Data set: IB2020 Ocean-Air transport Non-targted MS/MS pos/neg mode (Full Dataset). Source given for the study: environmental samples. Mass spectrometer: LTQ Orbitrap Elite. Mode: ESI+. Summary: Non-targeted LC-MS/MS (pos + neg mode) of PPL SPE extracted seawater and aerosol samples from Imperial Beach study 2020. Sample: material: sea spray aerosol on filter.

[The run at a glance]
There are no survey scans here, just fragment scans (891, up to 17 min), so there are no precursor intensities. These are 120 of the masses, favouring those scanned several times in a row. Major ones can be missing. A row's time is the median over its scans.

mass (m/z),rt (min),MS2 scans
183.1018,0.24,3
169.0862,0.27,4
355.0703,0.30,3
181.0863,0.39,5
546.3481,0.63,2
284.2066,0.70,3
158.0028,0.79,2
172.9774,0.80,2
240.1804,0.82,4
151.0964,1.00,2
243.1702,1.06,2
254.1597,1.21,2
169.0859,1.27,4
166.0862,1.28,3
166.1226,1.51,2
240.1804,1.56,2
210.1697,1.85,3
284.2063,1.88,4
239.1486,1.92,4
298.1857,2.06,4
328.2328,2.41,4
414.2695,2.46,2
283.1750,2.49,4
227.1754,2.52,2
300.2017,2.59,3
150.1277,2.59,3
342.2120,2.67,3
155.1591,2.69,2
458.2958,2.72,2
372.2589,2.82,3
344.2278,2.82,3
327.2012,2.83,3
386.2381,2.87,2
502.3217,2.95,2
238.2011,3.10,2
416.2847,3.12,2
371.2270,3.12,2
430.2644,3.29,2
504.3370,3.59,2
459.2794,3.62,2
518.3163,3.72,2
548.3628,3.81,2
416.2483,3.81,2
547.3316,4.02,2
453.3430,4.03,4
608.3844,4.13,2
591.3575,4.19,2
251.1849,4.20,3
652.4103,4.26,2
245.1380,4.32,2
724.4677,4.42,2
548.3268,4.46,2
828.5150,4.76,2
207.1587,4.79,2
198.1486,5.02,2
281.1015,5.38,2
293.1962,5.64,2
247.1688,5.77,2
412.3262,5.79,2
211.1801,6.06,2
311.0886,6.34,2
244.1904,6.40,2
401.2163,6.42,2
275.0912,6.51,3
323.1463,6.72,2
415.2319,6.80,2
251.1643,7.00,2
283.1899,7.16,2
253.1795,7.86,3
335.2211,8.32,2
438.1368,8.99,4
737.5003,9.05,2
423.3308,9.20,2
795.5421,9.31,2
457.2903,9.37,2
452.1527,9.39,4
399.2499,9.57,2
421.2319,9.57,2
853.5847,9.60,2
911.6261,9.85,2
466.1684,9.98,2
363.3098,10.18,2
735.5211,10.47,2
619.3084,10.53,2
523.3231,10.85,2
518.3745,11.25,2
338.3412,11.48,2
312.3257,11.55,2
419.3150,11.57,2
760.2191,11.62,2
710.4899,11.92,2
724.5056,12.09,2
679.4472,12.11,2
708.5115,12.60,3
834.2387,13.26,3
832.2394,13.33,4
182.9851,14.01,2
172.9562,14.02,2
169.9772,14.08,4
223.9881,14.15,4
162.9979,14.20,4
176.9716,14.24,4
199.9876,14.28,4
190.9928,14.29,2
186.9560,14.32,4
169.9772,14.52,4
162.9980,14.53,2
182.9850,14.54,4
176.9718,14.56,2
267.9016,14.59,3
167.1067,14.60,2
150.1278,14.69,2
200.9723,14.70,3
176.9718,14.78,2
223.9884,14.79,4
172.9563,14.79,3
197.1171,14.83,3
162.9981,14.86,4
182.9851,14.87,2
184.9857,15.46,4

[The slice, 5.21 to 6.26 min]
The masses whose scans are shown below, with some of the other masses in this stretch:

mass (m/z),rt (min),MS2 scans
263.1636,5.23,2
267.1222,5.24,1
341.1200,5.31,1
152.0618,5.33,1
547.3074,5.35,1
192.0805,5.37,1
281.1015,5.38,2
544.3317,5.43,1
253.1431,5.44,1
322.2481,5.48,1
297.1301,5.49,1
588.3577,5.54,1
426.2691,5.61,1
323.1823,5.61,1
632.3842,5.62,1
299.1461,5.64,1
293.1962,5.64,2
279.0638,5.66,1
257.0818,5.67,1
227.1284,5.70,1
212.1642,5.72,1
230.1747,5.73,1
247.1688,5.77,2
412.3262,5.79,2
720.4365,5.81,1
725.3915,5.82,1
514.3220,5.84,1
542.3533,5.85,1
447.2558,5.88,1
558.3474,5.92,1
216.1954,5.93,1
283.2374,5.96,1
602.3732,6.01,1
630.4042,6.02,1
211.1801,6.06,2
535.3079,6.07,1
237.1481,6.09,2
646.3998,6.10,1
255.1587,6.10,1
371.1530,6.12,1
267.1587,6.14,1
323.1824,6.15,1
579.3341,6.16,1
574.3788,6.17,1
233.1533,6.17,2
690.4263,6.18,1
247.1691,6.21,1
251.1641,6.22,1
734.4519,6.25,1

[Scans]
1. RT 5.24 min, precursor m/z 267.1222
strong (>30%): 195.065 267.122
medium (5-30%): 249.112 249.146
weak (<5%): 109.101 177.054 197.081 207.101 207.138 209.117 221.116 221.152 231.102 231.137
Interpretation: The ion is C14H19O5+. Estimated probability 0.99.
Assigned peaks: 267.122 C14H19O5+ (precursor); 249.112 C14H17O4+ (loss of H2O); 221.116 C13H17O3+ (loss of CH2O2); 207.101 C12H15O3+ (loss of C2H4O2); 197.081 C10H13O4+ (loss of C4H6O); 195.065 C10H11O4+ (loss of C4H8O); 177.054 C10H9O3+ (loss of C4H10O2)

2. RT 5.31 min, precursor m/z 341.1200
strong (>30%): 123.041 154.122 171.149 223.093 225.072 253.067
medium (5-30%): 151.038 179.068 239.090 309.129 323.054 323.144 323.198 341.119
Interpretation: Ion formula probably C14H22NaO8+. Estimated probability 0.73.
Assigned peaks: 341.119 C14H22NaO8+ (precursor); 253.067 C10H14NaO6+ (loss of C4H8O2); 239.090 C12H15O5+; 225.072 C9H14NaO5+; 223.093 C10H16NaO4+; 179.068 C8H12NaO3+; 151.038 C8H7O3+; 123.041 C5H8NaO2+
Candidates for C14H22O8 [M+Na]+, with the chance of each: Acetyltriethyl citrate, CCOC(=O)CC(CC(=O)OCC)(OC(C)=O)C(=O)OCC, p=14%; tetramethyl 2-propan-2-ylpropane-1,1,3,3-tetracarboxylate, COC(=O)C(C(=O)OC)C(C(C)C)C(C(=O)OC)C(=O)OC, p=7%; none of these, p=79%

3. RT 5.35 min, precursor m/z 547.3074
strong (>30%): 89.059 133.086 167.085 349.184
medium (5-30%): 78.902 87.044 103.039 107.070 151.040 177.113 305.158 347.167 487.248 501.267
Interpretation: Low-mass fragments fit 133.086 C6H13O3+, 107.070 C4H11O3+, 103.039 C4H7O3+, 89.059 C4H9O2+, 87.044 C4H7O2+.

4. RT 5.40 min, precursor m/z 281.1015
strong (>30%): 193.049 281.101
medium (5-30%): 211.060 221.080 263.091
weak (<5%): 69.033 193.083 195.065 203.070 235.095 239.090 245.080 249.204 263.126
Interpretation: Likely formula C14H16O6 ([M+H]+, ion C14H17O6+). Estimated probability 0.81.
Assigned peaks: 281.101 C14H17O6+ (precursor); 263.091 C14H15O5+ (loss of H2O); 245.080 C14H13O4+ (loss of 2 H2O); 239.090 C12H15O5+ (loss of C2H2O); 235.095 C13H15O4+ (loss of CH2O2); 221.080 C12H13O4+ (loss of C2H4O2); 211.060 C10H11O5+ (loss of C4H6O); 203.070 C12H11O3+ (loss of C2H6O3); 195.065 C10H11O4+ (loss of C4H6O2); 193.049 C10H9O4+ (loss of C4H8O2); 69.033 C4H5O+

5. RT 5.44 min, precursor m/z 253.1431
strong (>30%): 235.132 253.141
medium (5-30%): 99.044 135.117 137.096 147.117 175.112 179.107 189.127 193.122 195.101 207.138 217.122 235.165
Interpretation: Likely formula C14H20O4 ([M+H]+, ion C14H21O4+). Estimated probability 0.85.
Assigned peaks: 253.141 C14H21O4+ (precursor); 235.132 C14H19O3+ (loss of H2O); 217.122 C14H17O2+ (loss of 2 H2O); 207.138 C13H19O2+ (loss of CH2O2); 195.101 C11H15O3+ (loss of C3H6O); 193.122 C12H17O2+ (loss of C2H4O2); 189.127 C13H17O+ (loss of CH2O2 + H2O); 179.107 C11H15O2+ (loss of C3H6O2); 175.112 C12H15O+ (loss of C2H6O3); 147.117 C11H15+; 137.096 C9H13O+; 135.117 C10H15+; 99.044 C5H7O2+

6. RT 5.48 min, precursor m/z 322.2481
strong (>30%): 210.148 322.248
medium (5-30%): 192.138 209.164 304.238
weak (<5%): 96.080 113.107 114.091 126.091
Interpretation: Likely formula C18H31N3O2 ([M+H]+, ion C18H32N3O2+). Estimated probability 0.76.
Assigned peaks: 322.248 C18H32N3O2+ (precursor); 304.238 C18H30N3O+ (loss of H2O); 210.148 C12H20NO2+; 209.164 C12H21N2O+; 192.138 C12H18NO+

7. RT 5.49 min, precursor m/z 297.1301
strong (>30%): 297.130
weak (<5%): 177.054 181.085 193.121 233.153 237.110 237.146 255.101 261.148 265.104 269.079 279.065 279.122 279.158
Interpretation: Ion formula probably C13H22NaO6+. A better scan would help confirm this.

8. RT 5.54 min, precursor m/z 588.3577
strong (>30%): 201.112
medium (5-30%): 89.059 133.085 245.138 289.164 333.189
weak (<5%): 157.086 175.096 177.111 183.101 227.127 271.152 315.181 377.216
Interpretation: Likely formula C26H50O13 ([M+NH4]+, ion C26H54NO13+). Estimated probability 0.98.
Assigned peaks: 289.164 C14H25O6+; 245.138 C12H21O5+; 201.112 C10H17O4+; 133.085 C6H13O3+; 89.059 C4H9O2+
Candidates for C26H50O13 [M+NH4]+, with the chance of each: O=C(CCCCCCC(=O)OCCOCCOCCOCCOCCO)OCCOCCOCCOCCO (in silico), p=19%; none of these, p=81%

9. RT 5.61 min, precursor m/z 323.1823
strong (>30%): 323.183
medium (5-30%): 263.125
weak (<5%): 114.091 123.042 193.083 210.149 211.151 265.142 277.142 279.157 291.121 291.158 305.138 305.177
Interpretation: [M+H]+ of C14H22N6O3; best candidate, uncertain: CC1(C)OCC(CO)(Nc2nc(N3CC3)nc(N3CC3)n2)CO1. Estimated probability 0.68.
Assigned peaks: 323.183 C14H23N6O3+ (precursor); 279.157 C12H19N6O2+ (loss of C2H4O); 265.142 C13H19N3O3+•; 263.125 C11H15N6O2+ (loss of C3H8O); 193.083 C7H9N6O+; 114.091 C6H12NO+
Candidates for C14H22N6O3 [M+H]+, with the chance of each: CC1(C)OCC(CO)(Nc2nc(N3CC3)nc(N3CC3)n2)CO1, p=68%; none of these, p=32%

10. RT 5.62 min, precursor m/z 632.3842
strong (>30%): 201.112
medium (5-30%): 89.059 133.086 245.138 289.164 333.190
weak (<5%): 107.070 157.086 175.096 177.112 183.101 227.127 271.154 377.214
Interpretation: Likely formula C28H54O14 ([M+NH4]+, ion C28H58NO14+). Estimated probability 0.98.
Assigned peaks: 333.190 C16H29O7+; 289.164 C14H25O6+; 245.138 C12H21O5+; 201.112 C10H17O4+; 133.086 C6H13O3+; 89.059 C4H9O2+
Candidates for C28H54O14 [M+NH4]+, with the chance of each: O=C(CCCCCCC(=O)OCCOCCOCCOCCOCCO)OCCOCCOCCOCCOCCO (in silico), p=13%; O=C(O)CCCCCCC(=O)OCCOCCOCCOCCOCCOCCOCCOCCOCCOCCO (in silico), p=6%; none of these, p=81%

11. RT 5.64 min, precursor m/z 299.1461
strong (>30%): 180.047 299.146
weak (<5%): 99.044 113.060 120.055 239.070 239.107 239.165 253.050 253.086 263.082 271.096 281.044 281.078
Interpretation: Low-mass fragments fit 120.055 C6H6N3+, 113.060 C6H9O2+, 99.044 C5H7O2+.

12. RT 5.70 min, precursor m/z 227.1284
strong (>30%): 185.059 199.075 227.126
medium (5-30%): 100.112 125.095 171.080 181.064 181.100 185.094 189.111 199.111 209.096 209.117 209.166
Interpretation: Low-mass fragments fit 125.095 C8H13O+.

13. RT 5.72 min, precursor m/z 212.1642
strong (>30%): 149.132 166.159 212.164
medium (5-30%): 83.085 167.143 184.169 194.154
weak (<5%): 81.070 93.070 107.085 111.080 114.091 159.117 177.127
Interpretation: The ion is C12H22NO2+. Estimated probability 1.00.
Assigned peaks: 212.164 C12H22NO2+ (precursor); 194.154 C12H20NO+ (loss of H2O); 184.169 C11H22NO+ (loss of CO); 177.127 C12H17O+ (loss of H2O + NH3); 167.143 C11H19O+ (loss of CH3NO); 166.159 C11H20N+ (loss of CH2O2); 159.117 C12H15+ (loss of 2 H2O + NH3); 149.132 C11H17+ (loss of CH5NO2); 114.091 C6H12NO+ (loss of C6H10O); 111.080 C7H11O+; 107.085 C8H11+; 93.070 C7H9+; 83.085 C6H11+; 81.070 C6H9+

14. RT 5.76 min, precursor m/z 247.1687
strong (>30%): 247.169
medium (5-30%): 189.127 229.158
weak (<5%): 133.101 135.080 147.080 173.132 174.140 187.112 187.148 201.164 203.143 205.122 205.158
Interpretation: The ion is C16H23O2+. Estimated probability 1.00.
Assigned peaks: 247.169 C16H23O2+ (precursor); 229.158 C16H21O+ (loss of H2O); 205.158 C14H21O+ (loss of C2H2O); 205.122 C13H17O2+ (loss of C3H6); 203.143 C14H19O+ (loss of C2H4O); 201.164 C15H21+ (loss of CH2O2); 189.127 C13H17O+ (loss of C3H6O); 187.148 C14H19+ (loss of C2H4O2); 187.112 C13H15O+ (loss of C3H8O); 174.140 C13H18+•; 173.132 C13H17+ (loss of C3H6O2); 147.080 C10H11O+; 135.080 C9H11O+; 133.101 C10H13+

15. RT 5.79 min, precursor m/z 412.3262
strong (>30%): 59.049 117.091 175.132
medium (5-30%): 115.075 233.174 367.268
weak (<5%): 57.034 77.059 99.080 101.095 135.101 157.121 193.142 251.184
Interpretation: Likely formula C20H42O7 ([M+NH4]+, ion C20H46NO7+). Estimated probability 0.97. Likely class: Organooxygen compounds.
Assigned peaks: 367.268 C18H39O7+ (loss of C2H7N); 251.184 C12H27O5+; 175.132 C9H19O3+; 135.101 C6H15O3+; 117.091 C6H13O2+; 115.075 C6H11O2+; 59.049 C3H7O+
Candidates for C20H42O7 [M+NH4]+, with the chance of each: CCOC(C)COC(C)COC(C)COC(C)COC(C)COC(C)CO, p=24%; CCOCC(C)OCC(C)OCC(C)OCC(C)OCC(C)OCC(C)O, p=20%; none of these, p=56%

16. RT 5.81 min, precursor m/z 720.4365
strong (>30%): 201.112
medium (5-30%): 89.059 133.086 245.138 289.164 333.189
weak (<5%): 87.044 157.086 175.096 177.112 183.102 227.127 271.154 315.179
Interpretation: Likely formula C32H62O16 ([M+NH4]+, ion C32H66NO16+). Estimated probability 0.91.
Assigned peaks: 333.189 C16H29O7+; 289.164 C14H25O6+; 245.138 C12H21O5+; 227.127 C12H19O4+; 201.112 C10H17O4+; 183.102 C10H15O3+; 133.086 C6H13O3+; 89.059 C4H9O2+
Candidates for C32H62O16 [M+NH4]+, with the chance of each: O=C(CCCCCCC(=O)OCCOCCOCCOCCOCCOCCO)OCCOCCOCCOCCOCCOCCO (in silico), p=8%; O=C(O)CCCCCCC(=O)OCCOCCOCCOCCOCCOCCOCCOCCOCCOCCOCCOCCO (in silico), p=8%; none of these, p=84%

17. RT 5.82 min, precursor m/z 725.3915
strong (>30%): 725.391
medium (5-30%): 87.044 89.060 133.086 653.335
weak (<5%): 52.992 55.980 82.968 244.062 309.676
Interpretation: Comes out with scan 16, and the two masses fit one molecule, C32H62O16, as [M+NH4]+ there and [M+Na]+ here. The ion is then C32H62NaO16+.
Assigned peaks: 725.391 C32H62NaO16+ (precursor); 133.086 C6H13O3+; 89.060 C4H9O2+; 87.044 C4H7O2+

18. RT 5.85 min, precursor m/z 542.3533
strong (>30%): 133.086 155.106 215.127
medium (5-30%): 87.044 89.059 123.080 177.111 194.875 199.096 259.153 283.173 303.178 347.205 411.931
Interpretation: Likely formula C25H48O11 ([M+NH4]+, ion C25H52NO11+). A better scan would help confirm this. Estimated probability 0.88.
Assigned peaks: 259.153 C13H23O5+; 215.127 C11H19O4+; 199.096 C10H15O4+; 177.111 C8H17O4+; 155.106 C9H15O2+; 133.086 C6H13O3+; 123.080 C8H11O+; 89.059 C4H9O2+; 87.044 C4H7O2+

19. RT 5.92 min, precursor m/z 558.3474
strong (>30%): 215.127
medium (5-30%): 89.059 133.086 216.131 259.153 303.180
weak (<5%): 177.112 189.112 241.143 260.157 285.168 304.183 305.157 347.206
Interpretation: Likely formula C25H48O12 ([M+NH4]+, ion C25H52NO12+). Estimated probability 0.98.
Assigned peaks: 303.180 C15H27O6+; 259.153 C13H23O5+; 215.127 C11H19O4+; 133.086 C6H13O3+; 89.059 C4H9O2+
Candidates for C25H48O12 [M+NH4]+, with the chance of each: O=C(O)CCCCCCCC(=O)OCCOCCOCCOCCOCCOCCOCCOCCO (in silico), p=13%; O=C(CCCCCCCC(=O)OCCOCCOCCOCCO)OCCOCCOCCOCCO (in silico), p=9%; none of these, p=78%

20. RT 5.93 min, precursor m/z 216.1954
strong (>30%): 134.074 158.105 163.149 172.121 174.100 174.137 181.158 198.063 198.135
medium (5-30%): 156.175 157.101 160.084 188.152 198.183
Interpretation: The ion is C12H26NO2+.

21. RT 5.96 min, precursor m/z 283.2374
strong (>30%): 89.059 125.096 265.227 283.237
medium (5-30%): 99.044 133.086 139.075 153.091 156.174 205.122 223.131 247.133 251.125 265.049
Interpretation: Ion formula probably C16H31N2O2+. Estimated probability 0.60.
Assigned peaks: 283.237 C16H31N2O2+ (precursor); 265.227 C16H29N2O+ (loss of H2O); 156.174 C10H22N+; 153.091 C9H13O2+; 139.075 C8H11O2+; 125.096 C8H13O+; 99.044 C5H7O2+

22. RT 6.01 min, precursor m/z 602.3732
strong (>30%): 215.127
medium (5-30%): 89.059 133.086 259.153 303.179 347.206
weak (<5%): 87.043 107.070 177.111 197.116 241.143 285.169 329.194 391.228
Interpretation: Likely formula C27H52O13 ([M+NH4]+, ion C27H56NO13+). Estimated probability 0.98.
Assigned peaks: 303.179 C15H27O6+; 259.153 C13H23O5+; 215.127 C11H19O4+; 133.086 C6H13O3+; 89.059 C4H9O2+
Candidates for C27H52O13 [M+NH4]+, with the chance of each: O=C(O)CCCCCCCC(=O)OCCOCCOCCOCCOCCOCCOCCOCCOCCO (in silico), p=15%; O=C(CCCCCCCC(=O)OCCOCCOCCOCCOCCO)OCCOCCOCCOCCO (in silico), p=7%; none of these, p=78%

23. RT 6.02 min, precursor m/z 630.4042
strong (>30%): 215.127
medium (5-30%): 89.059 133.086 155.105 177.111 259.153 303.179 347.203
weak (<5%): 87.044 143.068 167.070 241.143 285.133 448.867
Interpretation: Likely formula C29H56O13 ([M+NH4]+, ion C29H60NO13+). Estimated probability 0.95.
Assigned peaks: 303.179 C15H27O6+; 259.153 C13H23O5+; 215.127 C11H19O4+; 155.105 C9H15O2+; 133.086 C6H13O3+; 89.059 C4H9O2+

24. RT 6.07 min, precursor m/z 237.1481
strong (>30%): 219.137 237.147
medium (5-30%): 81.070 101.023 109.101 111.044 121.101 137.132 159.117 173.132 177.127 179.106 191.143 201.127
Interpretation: The ion is C14H21O3+. Estimated probability 1.00.
Assigned peaks: 237.147 C14H21O3+ (precursor); 219.137 C14H19O2+ (loss of H2O); 201.127 C14H17O+ (loss of 2 H2O); 191.143 C13H19O+ (loss of CH2O2); 179.106 C11H15O2+ (loss of C3H6O); 177.127 C12H17O+ (loss of C2H4O2); 173.132 C13H17+ (loss of CH2O2 + H2O); 159.117 C12H15+ (loss of C2H6O3); 137.132 C10H17+; 121.101 C9H13+; 111.044 C6H7O2+; 109.101 C8H13+; 101.023 C4H5O3+; 81.070 C6H9+

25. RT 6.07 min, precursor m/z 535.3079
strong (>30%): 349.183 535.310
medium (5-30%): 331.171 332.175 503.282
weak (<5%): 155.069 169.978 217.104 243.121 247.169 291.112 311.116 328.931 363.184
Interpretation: Likely formula C24H48O11 ([M+Na]+, ion C24H48NaO11+). This ion alone may not settle the call. Estimated probability 0.81.
Assigned peaks: 535.310 C24H48NaO11+ (precursor); 503.282 C23H44NaO10+ (loss of CH4O); 349.183 C14H30NaO8+; 331.171 C14H28NaO7+

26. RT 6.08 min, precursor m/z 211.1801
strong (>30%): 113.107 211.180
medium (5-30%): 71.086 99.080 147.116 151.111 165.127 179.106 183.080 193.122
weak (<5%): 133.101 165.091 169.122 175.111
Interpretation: Likely formula C12H22N2O ([M+H]+, ion C12H23N2O+). Estimated probability 0.88.
Assigned peaks: 211.180 C12H23N2O+ (precursor); 165.127 C11H17O+ (loss of CH6N2); 151.111 C10H15O+ (loss of C2H8N2); 147.116 C11H15+; 133.101 C10H13+; 113.107 C6H13N2+ (loss of C6H10O); 99.080 C6H11O+; 71.086 C5H11+
Candidates for C12H22N2O [M+H]+, with the chance of each: N-(5-cyanopentyl)hexanamide, CCCCCC(=O)NCCCCCC#N, p=28%; CC(C)(C)CC(=O)N1CCC2CNCC21, p=5%; none of these, p=67%

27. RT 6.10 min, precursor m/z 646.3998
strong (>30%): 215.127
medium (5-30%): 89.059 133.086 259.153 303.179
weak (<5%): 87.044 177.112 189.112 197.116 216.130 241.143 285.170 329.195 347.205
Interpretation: Likely formula C29H56O14 ([M+NH4]+, ion C29H60NO14+). Estimated probability 0.99.
Assigned peaks: 347.205 C17H31O7+; 303.179 C15H27O6+; 259.153 C13H23O5+; 215.127 C11H19O4+; 133.086 C6H13O3+; 89.059 C4H9O2+
Candidates for C29H56O14 [M+NH4]+, with the chance of each: O=C(O)CCCCCCCC(=O)OCCOCCOCCOCCOCCOCCOCCOCCOCCOCCO (in silico), p=16%; none of these, p=84%

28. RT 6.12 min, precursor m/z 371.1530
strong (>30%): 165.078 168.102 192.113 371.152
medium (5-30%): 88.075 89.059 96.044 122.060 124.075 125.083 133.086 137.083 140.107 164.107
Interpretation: Ion formula probably C19H23N4O2S+. Estimated probability 0.81.
Assigned peaks: 371.152 C19H23N4O2S+ (precursor); 192.113 C10H14N3O+; 168.102 C9H14NO2+; 165.078 C9H11NO2+•; 164.107 C10H14NO+; 140.107 C8H14NO+; 137.083 C8H11NO+•; 124.075 C7H10NO+; 122.060 C7H8NO+; 96.044 C5H6NO+; 88.075 C4H10NO+

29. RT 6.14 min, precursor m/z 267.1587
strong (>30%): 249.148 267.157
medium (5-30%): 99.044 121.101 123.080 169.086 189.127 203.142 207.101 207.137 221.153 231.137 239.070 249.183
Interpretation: The ion is C15H23O4+. Estimated probability 1.00.
Assigned peaks: 267.157 C15H23O4+ (precursor); 249.148 C15H21O3+ (loss of H2O); 231.137 C15H19O2+ (loss of 2 H2O); 221.153 C14H21O2+ (loss of CH2O2); 207.137 C13H19O2+ (loss of C2H4O2); 207.101 C12H15O3+ (loss of C3H8O); 203.142 C14H19O+ (loss of CH2O2 + H2O); 189.127 C13H17O+ (loss of C2H6O3); 169.086 C9H13O3+ (loss of C6H10O); 123.080 C8H11O+; 121.101 C9H13+; 99.044 C5H7O2+

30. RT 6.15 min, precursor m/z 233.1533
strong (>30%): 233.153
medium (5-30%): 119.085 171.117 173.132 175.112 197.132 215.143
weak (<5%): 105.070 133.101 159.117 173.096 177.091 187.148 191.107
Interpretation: The ion is C15H21O2+. Estimated probability 1.00.
Assigned peaks: 233.153 C15H21O2+ (precursor); 215.143 C15H19O+ (loss of H2O); 197.132 C15H17+ (loss of 2 H2O); 191.107 C12H15O2+ (loss of C3H6); 187.148 C14H19+ (loss of CH2O2); 177.091 C11H13O2+ (loss of C4H8); 175.112 C12H15O+ (loss of C3H6O); 173.132 C13H17+ (loss of C2H4O2); 173.096 C12H13O+ (loss of C3H8O); 171.117 C13H15+ (loss of C2H6O2); 159.117 C12H15+ (loss of C3H6O2); 133.101 C10H13+; 119.085 C9H11+; 105.070 C8H9+

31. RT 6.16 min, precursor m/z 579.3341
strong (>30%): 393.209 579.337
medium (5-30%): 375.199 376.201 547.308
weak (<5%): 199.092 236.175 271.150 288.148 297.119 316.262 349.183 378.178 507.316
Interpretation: Likely formula C26H52O12 ([M+Na]+, ion C26H52NaO12+). This ion alone may not settle the call. Estimated probability 0.91.
Assigned peaks: 579.337 C26H52NaO12+ (precursor); 547.308 C25H48NaO11+ (loss of CH4O); 393.209 C16H34NaO9+; 375.199 C16H32NaO8+

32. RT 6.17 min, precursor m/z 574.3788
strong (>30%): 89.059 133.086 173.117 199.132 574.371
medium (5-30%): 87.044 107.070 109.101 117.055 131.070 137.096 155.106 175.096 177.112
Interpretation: Appears at about the same time as scan 31, and the two masses fit one molecule, C26H52O12, as [M+Na]+ there and [M+NH4]+ here. The ion is then C26H56NO12+.
Assigned peaks: 199.132 C11H19O3+; 177.112 C8H17O4+; 175.096 C8H15O4+; 173.117 C9H17O3+; 155.106 C9H15O2+; 137.096 C9H13O+; 133.086 C6H13O3+; 131.070 C6H11O3+; 117.055 C5H9O3+; 109.101 C8H13+; 107.070 C4H11O3+; 89.059 C4H9O2+; 87.044 C4H7O2+

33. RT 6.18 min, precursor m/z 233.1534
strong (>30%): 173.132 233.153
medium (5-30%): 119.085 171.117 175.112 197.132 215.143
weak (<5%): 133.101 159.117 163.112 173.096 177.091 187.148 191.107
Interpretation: The ion is C15H21O2+. Estimated probability 1.00.
Assigned peaks: 233.153 C15H21O2+ (precursor); 215.143 C15H19O+ (loss of H2O); 197.132 C15H17+ (loss of 2 H2O); 191.107 C12H15O2+ (loss of C3H6); 187.148 C14H19+ (loss of CH2O2); 177.091 C11H13O2+ (loss of C4H8); 175.112 C12H15O+ (loss of C3H6O); 173.132 C13H17+ (loss of C2H4O2); 173.096 C12H13O+ (loss of C3H8O); 171.117 C13H15+ (loss of C2H6O2); 163.112 C11H15O+ (loss of C4H6O); 159.117 C12H15+ (loss of C3H6O2); 133.101 C10H13+; 119.085 C9H11+

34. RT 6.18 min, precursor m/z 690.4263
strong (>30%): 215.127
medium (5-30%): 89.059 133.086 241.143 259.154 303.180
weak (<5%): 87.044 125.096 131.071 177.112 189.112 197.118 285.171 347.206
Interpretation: Likely formula C31H60O15 ([M+NH4]+, ion C31H64NO15+). Estimated probability 0.99.
Assigned peaks: 347.206 C17H31O7+; 303.180 C15H27O6+; 259.154 C13H23O5+; 241.143 C13H21O4+; 215.127 C11H19O4+; 133.086 C6H13O3+; 89.059 C4H9O2+
Candidates for C31H60O15 [M+NH4]+, with the chance of each: O=C(O)CCCCCCCC(=O)OCCOCCOCCOCCOCCOCCOCCOCCOCCOCCOCCO (in silico), p=20%; none of these, p=80%

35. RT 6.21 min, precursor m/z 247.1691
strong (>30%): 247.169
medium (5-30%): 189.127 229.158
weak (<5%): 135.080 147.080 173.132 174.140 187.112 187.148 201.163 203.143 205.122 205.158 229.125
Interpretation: The ion is C16H23O2+. Estimated probability 1.00.
Assigned peaks: 247.169 C16H23O2+ (precursor); 229.158 C16H21O+ (loss of H2O); 205.158 C14H21O+ (loss of C2H2O); 205.122 C13H17O2+ (loss of C3H6); 203.143 C14H19O+ (loss of C2H4O); 201.163 C15H21+ (loss of CH2O2); 189.127 C13H17O+ (loss of C3H6O); 187.148 C14H19+ (loss of C2H4O2); 187.112 C13H15O+ (loss of C3H8O); 174.140 C13H18+•; 173.132 C13H17+ (loss of C3H6O2); 147.080 C10H11O+; 135.080 C9H11O+

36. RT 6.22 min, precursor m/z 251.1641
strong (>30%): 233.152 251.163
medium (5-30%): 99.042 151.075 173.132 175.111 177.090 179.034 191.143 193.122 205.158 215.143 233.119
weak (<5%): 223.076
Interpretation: Likely formula C15H22O3 ([M+H]+, ion C15H23O3+). Estimated probability 0.91.
Assigned peaks: 251.163 C15H23O3+ (precursor); 233.152 C15H21O2+ (loss of H2O); 215.143 C15H19O+ (loss of 2 H2O); 205.158 C14H21O+ (loss of CH2O2); 193.122 C12H17O2+ (loss of C3H6O); 191.143 C13H19O+ (loss of C2H4O2); 177.090 C11H13O2+ (loss of C4H10O); 175.111 C12H15O+ (loss of C3H8O2); 173.132 C13H17+ (loss of C2H6O3); 151.075 C9H11O2+

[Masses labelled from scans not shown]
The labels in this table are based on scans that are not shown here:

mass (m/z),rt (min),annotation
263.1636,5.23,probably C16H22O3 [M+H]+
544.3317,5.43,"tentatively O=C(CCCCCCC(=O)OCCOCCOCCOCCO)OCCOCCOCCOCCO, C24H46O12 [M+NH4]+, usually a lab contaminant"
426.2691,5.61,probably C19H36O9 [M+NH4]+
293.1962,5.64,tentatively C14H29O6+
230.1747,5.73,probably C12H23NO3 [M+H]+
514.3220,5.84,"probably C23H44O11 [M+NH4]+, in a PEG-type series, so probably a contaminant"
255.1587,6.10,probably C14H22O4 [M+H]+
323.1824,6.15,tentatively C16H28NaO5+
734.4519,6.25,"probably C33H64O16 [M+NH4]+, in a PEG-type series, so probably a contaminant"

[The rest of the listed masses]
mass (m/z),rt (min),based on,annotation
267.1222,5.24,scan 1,C14H19O5+
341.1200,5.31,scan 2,tentatively C14H22NaO8+
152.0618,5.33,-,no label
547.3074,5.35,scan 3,no label
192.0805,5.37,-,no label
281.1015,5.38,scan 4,probably C14H16O6 [M+H]+
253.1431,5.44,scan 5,probably C14H20O4 [M+H]+
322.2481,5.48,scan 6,probably C18H31N3O2 [M+H]+
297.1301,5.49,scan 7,tentatively C13H22NaO6+
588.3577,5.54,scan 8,probably C26H50O13 [M+NH4]+
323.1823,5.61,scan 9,"tentatively CC1(C)OCC(CO)(Nc2nc(N3CC3)nc(N3CC3)n2)CO1, C14H22N6O3 [M+H]+"
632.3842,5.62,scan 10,probably C28H54O14 [M+NH4]+
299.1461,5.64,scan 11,no label
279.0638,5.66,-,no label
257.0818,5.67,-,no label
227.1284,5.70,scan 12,no label
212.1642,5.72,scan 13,C12H22NO2+
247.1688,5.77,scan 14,C16H23O2+
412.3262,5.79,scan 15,probably C20H42O7 [M+NH4]+
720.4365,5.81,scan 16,probably C32H62O16 [M+NH4]+
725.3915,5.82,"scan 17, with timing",probably [M+Na]+ of the molecule that gives 720.4365 (C32H62O16)
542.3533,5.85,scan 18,probably C25H48O11 [M+NH4]+
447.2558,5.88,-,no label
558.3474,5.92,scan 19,"probably C25H48O12 [M+NH4]+, in a PEG-type series, so probably a contaminant"
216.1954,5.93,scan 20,probably C12H26NO2+
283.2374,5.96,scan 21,tentatively C16H31N2O2+
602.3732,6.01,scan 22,"probably C27H52O13 [M+NH4]+, in a PEG-type series, so probably a contaminant"
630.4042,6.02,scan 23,probably C29H56O13 [M+NH4]+
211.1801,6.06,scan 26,probably C12H22N2O [M+H]+
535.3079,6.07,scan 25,probably C24H48O11 [M+Na]+
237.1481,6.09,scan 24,C14H21O3+
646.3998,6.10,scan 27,"probably C29H56O14 [M+NH4]+, in a PEG-type series, so probably a contaminant"
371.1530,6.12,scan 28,tentatively C19H23N4O2S+
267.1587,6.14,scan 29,C15H23O4+
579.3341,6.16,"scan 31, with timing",probably [M+Na]+ of the molecule that gives 574.3788 (C26H52O12)
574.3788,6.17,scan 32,probably C26H52O12 [M+NH4]+
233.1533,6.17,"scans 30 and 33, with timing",probably [M+H-H2O]+ of the molecule that gives 251.1641 (C15H22O3)
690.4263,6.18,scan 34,"probably C31H60O15 [M+NH4]+, in a PEG-type series, so probably a contaminant"
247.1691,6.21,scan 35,C16H23O2+
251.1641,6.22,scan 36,probably C15H22O3 [M+H]+

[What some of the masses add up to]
- At 5.81 min, 2 masses probably come from one molecule, C32H62O16: 720.4365 [M+NH4]+ and 725.3915 [M+Na]+.
- At 6.17 min, 2 masses probably come from one molecule, C26H52O12: 574.3788 [M+NH4]+ and 579.3341 [M+Na]+.
- At 6.22 min, 2 masses probably come from one molecule, C15H22O3: 251.1641 [M+H]+ and 233.1533 [M+H-H2O]+.